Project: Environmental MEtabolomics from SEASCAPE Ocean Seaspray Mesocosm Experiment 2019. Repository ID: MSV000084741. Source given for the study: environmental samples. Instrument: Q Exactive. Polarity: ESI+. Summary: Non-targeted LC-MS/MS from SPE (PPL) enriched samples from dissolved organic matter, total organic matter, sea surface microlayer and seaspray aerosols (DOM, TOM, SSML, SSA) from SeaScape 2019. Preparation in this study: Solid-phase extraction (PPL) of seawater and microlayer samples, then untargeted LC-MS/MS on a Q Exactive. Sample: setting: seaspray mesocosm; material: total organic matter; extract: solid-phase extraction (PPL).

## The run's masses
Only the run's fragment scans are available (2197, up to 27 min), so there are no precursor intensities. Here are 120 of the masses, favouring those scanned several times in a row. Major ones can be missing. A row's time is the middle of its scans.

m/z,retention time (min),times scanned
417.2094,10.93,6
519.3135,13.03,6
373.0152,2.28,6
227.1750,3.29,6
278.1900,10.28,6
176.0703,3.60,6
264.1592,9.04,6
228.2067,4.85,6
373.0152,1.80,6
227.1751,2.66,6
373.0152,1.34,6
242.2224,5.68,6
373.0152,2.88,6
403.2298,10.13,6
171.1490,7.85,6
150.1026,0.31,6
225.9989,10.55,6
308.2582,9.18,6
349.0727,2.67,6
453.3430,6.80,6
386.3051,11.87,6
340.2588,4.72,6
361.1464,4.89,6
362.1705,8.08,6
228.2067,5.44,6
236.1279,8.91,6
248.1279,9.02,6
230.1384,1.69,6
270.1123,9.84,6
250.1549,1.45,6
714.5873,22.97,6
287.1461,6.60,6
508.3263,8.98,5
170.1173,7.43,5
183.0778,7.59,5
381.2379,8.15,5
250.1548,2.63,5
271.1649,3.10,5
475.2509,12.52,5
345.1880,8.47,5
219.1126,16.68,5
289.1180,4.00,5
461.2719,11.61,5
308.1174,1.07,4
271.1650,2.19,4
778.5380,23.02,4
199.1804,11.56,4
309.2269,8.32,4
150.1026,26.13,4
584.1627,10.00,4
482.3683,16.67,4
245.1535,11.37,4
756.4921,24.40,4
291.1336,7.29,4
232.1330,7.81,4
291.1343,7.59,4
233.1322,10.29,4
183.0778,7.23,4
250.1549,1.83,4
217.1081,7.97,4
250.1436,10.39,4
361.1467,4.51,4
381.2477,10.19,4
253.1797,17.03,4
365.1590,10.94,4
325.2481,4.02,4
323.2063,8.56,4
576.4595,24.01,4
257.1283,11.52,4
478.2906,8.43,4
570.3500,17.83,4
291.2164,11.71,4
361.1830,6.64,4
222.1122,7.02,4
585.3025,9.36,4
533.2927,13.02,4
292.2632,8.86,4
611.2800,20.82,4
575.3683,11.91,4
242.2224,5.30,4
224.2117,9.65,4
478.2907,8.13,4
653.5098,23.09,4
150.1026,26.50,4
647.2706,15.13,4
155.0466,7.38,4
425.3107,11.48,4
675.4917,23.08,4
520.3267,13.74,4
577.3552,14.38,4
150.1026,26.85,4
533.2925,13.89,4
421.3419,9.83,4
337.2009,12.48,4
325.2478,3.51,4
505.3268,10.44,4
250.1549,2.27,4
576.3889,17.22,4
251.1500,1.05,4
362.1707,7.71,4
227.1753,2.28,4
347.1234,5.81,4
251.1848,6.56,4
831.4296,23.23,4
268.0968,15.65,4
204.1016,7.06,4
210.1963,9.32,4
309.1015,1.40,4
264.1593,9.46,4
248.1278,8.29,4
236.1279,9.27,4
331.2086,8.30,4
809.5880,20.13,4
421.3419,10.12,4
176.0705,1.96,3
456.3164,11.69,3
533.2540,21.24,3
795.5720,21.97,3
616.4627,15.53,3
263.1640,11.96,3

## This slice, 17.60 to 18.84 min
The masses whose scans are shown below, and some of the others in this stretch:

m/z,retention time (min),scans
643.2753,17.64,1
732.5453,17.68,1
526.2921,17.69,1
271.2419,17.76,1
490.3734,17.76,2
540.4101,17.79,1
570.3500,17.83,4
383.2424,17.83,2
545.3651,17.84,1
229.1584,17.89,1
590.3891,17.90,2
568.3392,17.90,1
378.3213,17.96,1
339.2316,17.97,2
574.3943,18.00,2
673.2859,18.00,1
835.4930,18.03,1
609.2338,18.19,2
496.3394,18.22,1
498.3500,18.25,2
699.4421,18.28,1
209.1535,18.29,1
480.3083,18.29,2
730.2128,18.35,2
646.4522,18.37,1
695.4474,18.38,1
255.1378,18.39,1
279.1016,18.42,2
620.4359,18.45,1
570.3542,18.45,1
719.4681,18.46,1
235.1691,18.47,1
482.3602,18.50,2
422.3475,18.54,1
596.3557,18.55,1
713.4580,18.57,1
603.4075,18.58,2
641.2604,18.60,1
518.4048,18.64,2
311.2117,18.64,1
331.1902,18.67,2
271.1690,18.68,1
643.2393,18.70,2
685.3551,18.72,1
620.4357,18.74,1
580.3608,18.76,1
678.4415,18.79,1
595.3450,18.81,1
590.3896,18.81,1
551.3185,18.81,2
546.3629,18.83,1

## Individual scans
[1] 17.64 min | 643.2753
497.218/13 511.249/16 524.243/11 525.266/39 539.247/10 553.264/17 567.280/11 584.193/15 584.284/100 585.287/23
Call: Tentative composition C35H39N4O8+. This scan alone may not settle the call.

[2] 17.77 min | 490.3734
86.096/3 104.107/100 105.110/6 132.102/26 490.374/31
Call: [M+H]+ of C26H51NO7; probably LDGCC 16:0, CCCCCCCCCCCCCCCC(=O)OCC(O)COC(OCC[N+](C)(C)C)C(=O)[O-] or a near isomer.
Peak assignments:
  m/z 490.374 C26H52NO7+ (precursor)
  m/z 132.102 C6H14NO2+
  m/z 104.107 C5H14NO+

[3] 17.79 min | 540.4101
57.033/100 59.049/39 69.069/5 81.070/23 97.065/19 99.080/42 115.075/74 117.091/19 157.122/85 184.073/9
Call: C27H58NO9+; most likely C27H54O9 as [M+NH4]+. No structure assigned.
Ranked candidates for C27H54O9 [M+NH4]+:
  C=CCOCC(C)OCC(C)OCC(C)OCC(C)OCC(C)OCC(C)OCC(C)OCC(C)O (in silico) (0.19)
  C=CCOC(C)COC(C)COC(C)COC(C)COC(C)COC(C)COC(C)COC(C)CO (in silico) (0.03)
  none of these (0.78)
Peak assignments:
  m/z 157.122 C9H17O2+
  m/z 117.091 C6H13O2+
  m/z 115.075 C6H11O2+
  m/z 99.080 C6H11O+
  m/z 97.065 C6H9O+
  m/z 81.070 C6H9+
  m/z 69.069 C5H9+
  m/z 59.049 C3H7O+
  m/z 57.033 C3H5O+

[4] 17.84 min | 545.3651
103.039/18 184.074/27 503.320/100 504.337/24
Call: Elutes with scan 3, and the two masses fit one molecule, C27H54O9, as [M+NH4]+ there and [M+Na]+ here. So this ion is probably C27H54NaO9+.
Peak assignments:
  m/z 503.320 C24H48NaO9+
  m/z 103.039 C4H7O3+

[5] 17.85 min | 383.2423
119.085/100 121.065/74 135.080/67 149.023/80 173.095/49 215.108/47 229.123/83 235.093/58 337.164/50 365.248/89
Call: Tentative composition C21H35O6+. This scan alone may not settle the call.

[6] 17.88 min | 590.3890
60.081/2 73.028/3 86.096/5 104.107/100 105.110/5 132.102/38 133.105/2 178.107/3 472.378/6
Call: Formula candidates: C30H56NO10+ 0.76. If C30H56NO10+: peaks explained: 132.102 C6H14NO2+, 104.107 C5H14NO+, 86.096 C5H12N+.

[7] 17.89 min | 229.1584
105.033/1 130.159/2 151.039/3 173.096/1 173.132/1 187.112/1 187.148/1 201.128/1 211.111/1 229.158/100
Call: Composition C16H21O+; not identified further.
Peak assignments:
  m/z 229.158 C16H21O+ (precursor)
  m/z 201.128 C14H17O+
  m/z 187.148 C14H19+
  m/z 187.112 C13H15O+
  m/z 173.132 C13H17+
  m/z 173.096 C12H13O+
  m/z 105.033 C7H5O+

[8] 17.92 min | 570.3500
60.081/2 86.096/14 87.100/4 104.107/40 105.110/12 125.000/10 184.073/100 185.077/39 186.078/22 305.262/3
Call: Small ions: 104.107 C5H14NO+, 86.096 C5H12N+.

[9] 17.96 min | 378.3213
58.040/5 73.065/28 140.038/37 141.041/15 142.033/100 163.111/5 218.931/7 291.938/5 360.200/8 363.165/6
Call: Tentative composition C20H44NO5+. This scan alone may not settle the call.

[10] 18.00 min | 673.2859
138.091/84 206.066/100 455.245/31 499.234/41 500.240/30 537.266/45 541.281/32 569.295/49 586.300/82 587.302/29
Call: C36H41N4O9+; most likely C36H40N4O9 as [M+H]+. No structure assigned. This scan alone may not settle the call.
Peak assignments:
  m/z 541.281 C32H37N4O4+
  m/z 455.245 C28H31N4O2+
  m/z 206.066 C7H12NO6+
  m/z 138.091 C8H12NO+

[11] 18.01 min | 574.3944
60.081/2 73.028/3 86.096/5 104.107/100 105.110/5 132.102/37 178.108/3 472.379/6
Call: Tentative composition C30H56NO9+. This scan alone may not settle the call.
Peak assignments:
  m/z 132.102 C6H14NO2+
  m/z 104.107 C5H14NO+
  m/z 86.096 C5H12N+

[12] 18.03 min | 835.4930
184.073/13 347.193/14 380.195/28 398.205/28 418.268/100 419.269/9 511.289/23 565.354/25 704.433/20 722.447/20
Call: C43H68N6NaO9+; most likely C43H68N6O9 as [M+Na]+. No structure assigned. This scan alone may not settle the call.
Peak assignments:
  m/z 704.433 C38H59N5NaO6+
  m/z 418.268 C21H37N3NaO4+
  m/z 398.205 C20H29N3NaO4+
  m/z 380.195 C20H27N3NaO3+

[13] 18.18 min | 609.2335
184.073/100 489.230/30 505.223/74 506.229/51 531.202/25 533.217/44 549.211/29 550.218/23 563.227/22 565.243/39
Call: Mass differences fit CO2 to 565.243, CH2O2 to 563.227, C2H4O2 to 549.211.

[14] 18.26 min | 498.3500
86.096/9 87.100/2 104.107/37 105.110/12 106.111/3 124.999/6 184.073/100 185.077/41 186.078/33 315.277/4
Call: Small ions: 104.107 C5H14NO+, 86.096 C5H12N+.

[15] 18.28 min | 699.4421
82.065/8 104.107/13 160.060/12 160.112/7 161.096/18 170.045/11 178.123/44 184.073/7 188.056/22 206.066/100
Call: Small ions: 170.045 C7H8NO4+, 160.112 C11H14N+, 160.060 C6H10NO4+, 104.107 C5H14NO+, 82.065 C5H8N+.

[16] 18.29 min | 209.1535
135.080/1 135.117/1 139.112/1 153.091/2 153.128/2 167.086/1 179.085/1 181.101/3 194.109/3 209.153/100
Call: Composition C13H21O2+; not identified further. This scan alone may not settle the call.

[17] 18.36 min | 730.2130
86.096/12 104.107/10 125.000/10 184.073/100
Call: Small ions: 104.107 C5H14NO+, 86.096 C5H12N+.

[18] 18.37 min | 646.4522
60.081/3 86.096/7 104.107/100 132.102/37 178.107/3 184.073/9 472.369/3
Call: Small ions: 132.102 C6H14NO2+, 104.107 C5H14NO+, 86.096 C5H12N+. Formula candidates: C34H64NO10+ 0.77.

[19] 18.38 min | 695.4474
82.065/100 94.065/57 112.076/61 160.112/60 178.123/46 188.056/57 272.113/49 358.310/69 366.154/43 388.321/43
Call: Small ions: 160.112 C11H14N+, 112.076 C6H10NO+, 94.065 C6H8N+, 82.065 C5H8N+. Formula candidates: C37H63N2O10+ 0.34.

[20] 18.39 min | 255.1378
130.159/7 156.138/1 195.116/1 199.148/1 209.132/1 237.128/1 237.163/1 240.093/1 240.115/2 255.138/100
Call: Composition C17H19O2+; not identified further.

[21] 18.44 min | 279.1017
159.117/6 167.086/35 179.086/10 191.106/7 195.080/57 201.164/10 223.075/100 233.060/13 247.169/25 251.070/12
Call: C18H15O3+; most likely C18H14O3 as [M+H]+. No structure assigned.
Ranked candidates:
  2-ethoxy-3-phenylnaphthalene-1,4-dione, CCOC1=C(c2ccccc2)C(=O)c2ccccc2C1=O as [M+H]+ (0.34)
  ethyl 2-benzyl-3-oxo-1-benzofuran-2-carboxylate, CCOC(=O)C1(Cc2ccccc2)Oc2ccccc2C1=O as [M+H-H2O]+ (0.04)
  2-ethoxy-6-phenylnaphthalene-1,4-dione, CCOC1=CC(=O)c2cc(-c3ccccc3)ccc2C1=O as [M+H]+ (0.03)
  none of these (0.59)
Peak assignments:
  m/z 251.070 C16H11O3+
  m/z 233.060 C16H9O2+
  m/z 223.075 C15H11O2+
  m/z 195.080 C14H11O+
  m/z 179.086 C14H11+
  m/z 167.086 C13H11+

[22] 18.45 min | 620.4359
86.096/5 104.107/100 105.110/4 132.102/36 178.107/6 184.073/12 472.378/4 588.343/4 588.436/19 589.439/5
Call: Tentative composition C30H63NNaO10+. This ion alone may not settle the call.
Peak assignments:
  m/z 178.107 C7H16NO4+
  m/z 132.102 C6H14NO2+
  m/z 104.107 C5H14NO+
  m/z 86.096 C5H12N+

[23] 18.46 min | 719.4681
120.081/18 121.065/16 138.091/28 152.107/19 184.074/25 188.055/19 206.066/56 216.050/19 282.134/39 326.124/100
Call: Small ions: 152.107 C9H14NO+, 138.091 C8H12NO+, 121.065 C8H9O+, 120.081 C8H10N+.

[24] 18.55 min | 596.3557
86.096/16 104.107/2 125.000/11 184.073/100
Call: Likely the lipid PC 20:1;O2 (C28H54NO10P, [M+H]+).
Peak assignments:
  m/z 184.073 C5H15NO4P+
  m/z 125.000 C2H6O4P+
  m/z 86.096 C5H12N+

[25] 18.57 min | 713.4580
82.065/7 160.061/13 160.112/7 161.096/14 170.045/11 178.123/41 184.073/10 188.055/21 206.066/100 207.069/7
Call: Tentative composition C37H65N2O11+.
Peak assignments:
  m/z 206.066 C7H12NO6+
  m/z 188.055 C7H10NO5+
  m/z 178.123 C11H16NO+
  m/z 170.045 C7H8NO4+
  m/z 161.096 C11H13O+
  m/z 160.112 C11H14N+
  m/z 160.061 C6H10NO4+
  m/z 82.065 C5H8N+

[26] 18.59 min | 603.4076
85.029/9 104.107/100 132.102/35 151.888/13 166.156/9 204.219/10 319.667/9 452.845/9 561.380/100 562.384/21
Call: Small ions: 132.102 C6H14NO2+, 104.107 C5H14NO+.

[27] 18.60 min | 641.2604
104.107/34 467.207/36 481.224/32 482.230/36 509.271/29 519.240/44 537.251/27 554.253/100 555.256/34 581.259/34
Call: C35H37N4O8+; most likely C35H36N4O8 as [M+H]+. No structure assigned. This scan alone may not settle the call.
Peak assignments:
  m/z 554.253 C34H36NO6+
  m/z 481.224 C29H29N4O3+
  m/z 104.107 C5H14NO+

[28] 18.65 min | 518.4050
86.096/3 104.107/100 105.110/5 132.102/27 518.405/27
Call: Tentative composition C28H56NO7+.
Peak assignments:
  m/z 518.405 C28H56NO7+ (precursor)
  m/z 132.102 C6H14NO2+
  m/z 104.107 C5H14NO+

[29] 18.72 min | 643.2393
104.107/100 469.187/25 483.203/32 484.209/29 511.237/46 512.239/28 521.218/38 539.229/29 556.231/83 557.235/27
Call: C34H35N4O9+; most likely C34H34N4O9 as [M+H]+. No structure assigned.
Peak assignments:
  m/z 483.203 C28H27N4O4+
  m/z 104.107 C5H14NO+

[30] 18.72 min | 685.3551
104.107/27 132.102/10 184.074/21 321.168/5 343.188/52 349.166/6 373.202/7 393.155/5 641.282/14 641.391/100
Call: Tentative composition C36H54NaO11+. This scan alone may not settle the call. Some main peaks are unassigned, so the spectrum may be mixed.

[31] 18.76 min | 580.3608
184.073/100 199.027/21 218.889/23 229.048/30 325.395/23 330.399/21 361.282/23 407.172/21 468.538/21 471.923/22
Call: Tentative composition C28H55NO9P+.

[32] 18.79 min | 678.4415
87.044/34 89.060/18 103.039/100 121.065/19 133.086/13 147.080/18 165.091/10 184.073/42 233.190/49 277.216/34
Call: Small ions: 165.091 C10H13O2+, 133.086 C6H13O3+, 121.065 C8H9O+, 103.039 C4H7O3+, 89.060 C4H9O2+, 87.044 C4H7O2+.

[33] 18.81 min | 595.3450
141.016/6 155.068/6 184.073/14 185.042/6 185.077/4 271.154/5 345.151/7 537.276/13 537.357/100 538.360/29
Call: Composition C30H52NaO10+; not identified further. This scan alone may not settle the call.

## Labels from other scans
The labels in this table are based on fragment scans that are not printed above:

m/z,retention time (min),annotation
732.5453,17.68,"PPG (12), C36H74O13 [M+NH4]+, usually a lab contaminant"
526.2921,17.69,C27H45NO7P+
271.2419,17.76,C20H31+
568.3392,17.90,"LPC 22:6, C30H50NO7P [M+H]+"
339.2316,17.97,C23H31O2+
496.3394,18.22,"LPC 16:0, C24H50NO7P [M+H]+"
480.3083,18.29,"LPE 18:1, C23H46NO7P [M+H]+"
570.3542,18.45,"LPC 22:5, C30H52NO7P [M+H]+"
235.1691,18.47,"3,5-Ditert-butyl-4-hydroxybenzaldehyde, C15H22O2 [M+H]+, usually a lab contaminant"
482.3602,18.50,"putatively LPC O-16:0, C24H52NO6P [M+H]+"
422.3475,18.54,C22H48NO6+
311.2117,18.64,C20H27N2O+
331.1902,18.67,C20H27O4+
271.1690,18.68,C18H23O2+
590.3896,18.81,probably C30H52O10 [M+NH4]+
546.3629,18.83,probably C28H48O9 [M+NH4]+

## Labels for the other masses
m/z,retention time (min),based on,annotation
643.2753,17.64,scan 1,tentatively C35H39N4O8+
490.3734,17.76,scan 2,"likely LDGCC 16:0 or an isomer, C26H51NO7 [M+H]+"
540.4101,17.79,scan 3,probably C27H54O9 [M+NH4]+
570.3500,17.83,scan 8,unlabelled
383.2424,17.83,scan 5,tentatively C21H35O6+
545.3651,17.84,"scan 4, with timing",probably [M+Na]+ of the molecule that gives 540.4101 (C27H54O9)
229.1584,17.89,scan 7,C16H21O+
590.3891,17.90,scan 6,unlabelled
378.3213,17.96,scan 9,tentatively C20H44NO5+
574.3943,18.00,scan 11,tentatively C30H56NO9+
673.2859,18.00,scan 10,probably C36H40N4O9 [M+H]+
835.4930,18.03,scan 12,probably C43H68N6O9 [M+Na]+
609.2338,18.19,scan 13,unlabelled
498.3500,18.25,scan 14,unlabelled
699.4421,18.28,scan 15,unlabelled
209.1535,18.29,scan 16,probably C13H21O2+
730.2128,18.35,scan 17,unlabelled
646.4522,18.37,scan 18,unlabelled
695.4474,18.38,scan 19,unlabelled
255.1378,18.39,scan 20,probably C17H19O2+
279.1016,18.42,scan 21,probably C18H14O3 [M+H]+
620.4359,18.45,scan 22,tentatively C30H63NNaO10+
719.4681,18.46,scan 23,unlabelled
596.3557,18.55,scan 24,"likely PC 20:1;O2, C28H54NO10P [M+H]+"
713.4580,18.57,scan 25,tentatively C37H65N2O11+
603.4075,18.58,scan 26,unlabelled
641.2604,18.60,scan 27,probably C35H36N4O8 [M+H]+
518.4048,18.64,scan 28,tentatively C28H56NO7+
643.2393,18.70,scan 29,probably C34H34N4O9 [M+H]+
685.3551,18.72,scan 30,tentatively C36H54NaO11+ (the spectrum may be mixed)
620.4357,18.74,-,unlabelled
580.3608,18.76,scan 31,tentatively C28H55NO9P+
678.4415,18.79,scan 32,unlabelled
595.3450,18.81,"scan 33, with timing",probably [M+Na]+ of the molecule that gives 590.3896 (C30H52O10)
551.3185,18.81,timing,probably [M+Na]+ of the molecule that gives 546.3629 (C28H48O9)

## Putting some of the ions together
- At 17.79 min, 2 masses probably come from one molecule, C27H54O9: 540.4101 [M+NH4]+ and 545.3651 [M+Na]+.
- At 18.81 min, 2 masses probably come from one molecule, C30H52O10: 590.3896 [M+NH4]+ and 595.3450 [M+Na]+.
- At 18.83 min, 2 masses probably come from one molecule, C28H48O9: 546.3629 [M+NH4]+ and 551.3185 [M+Na]+.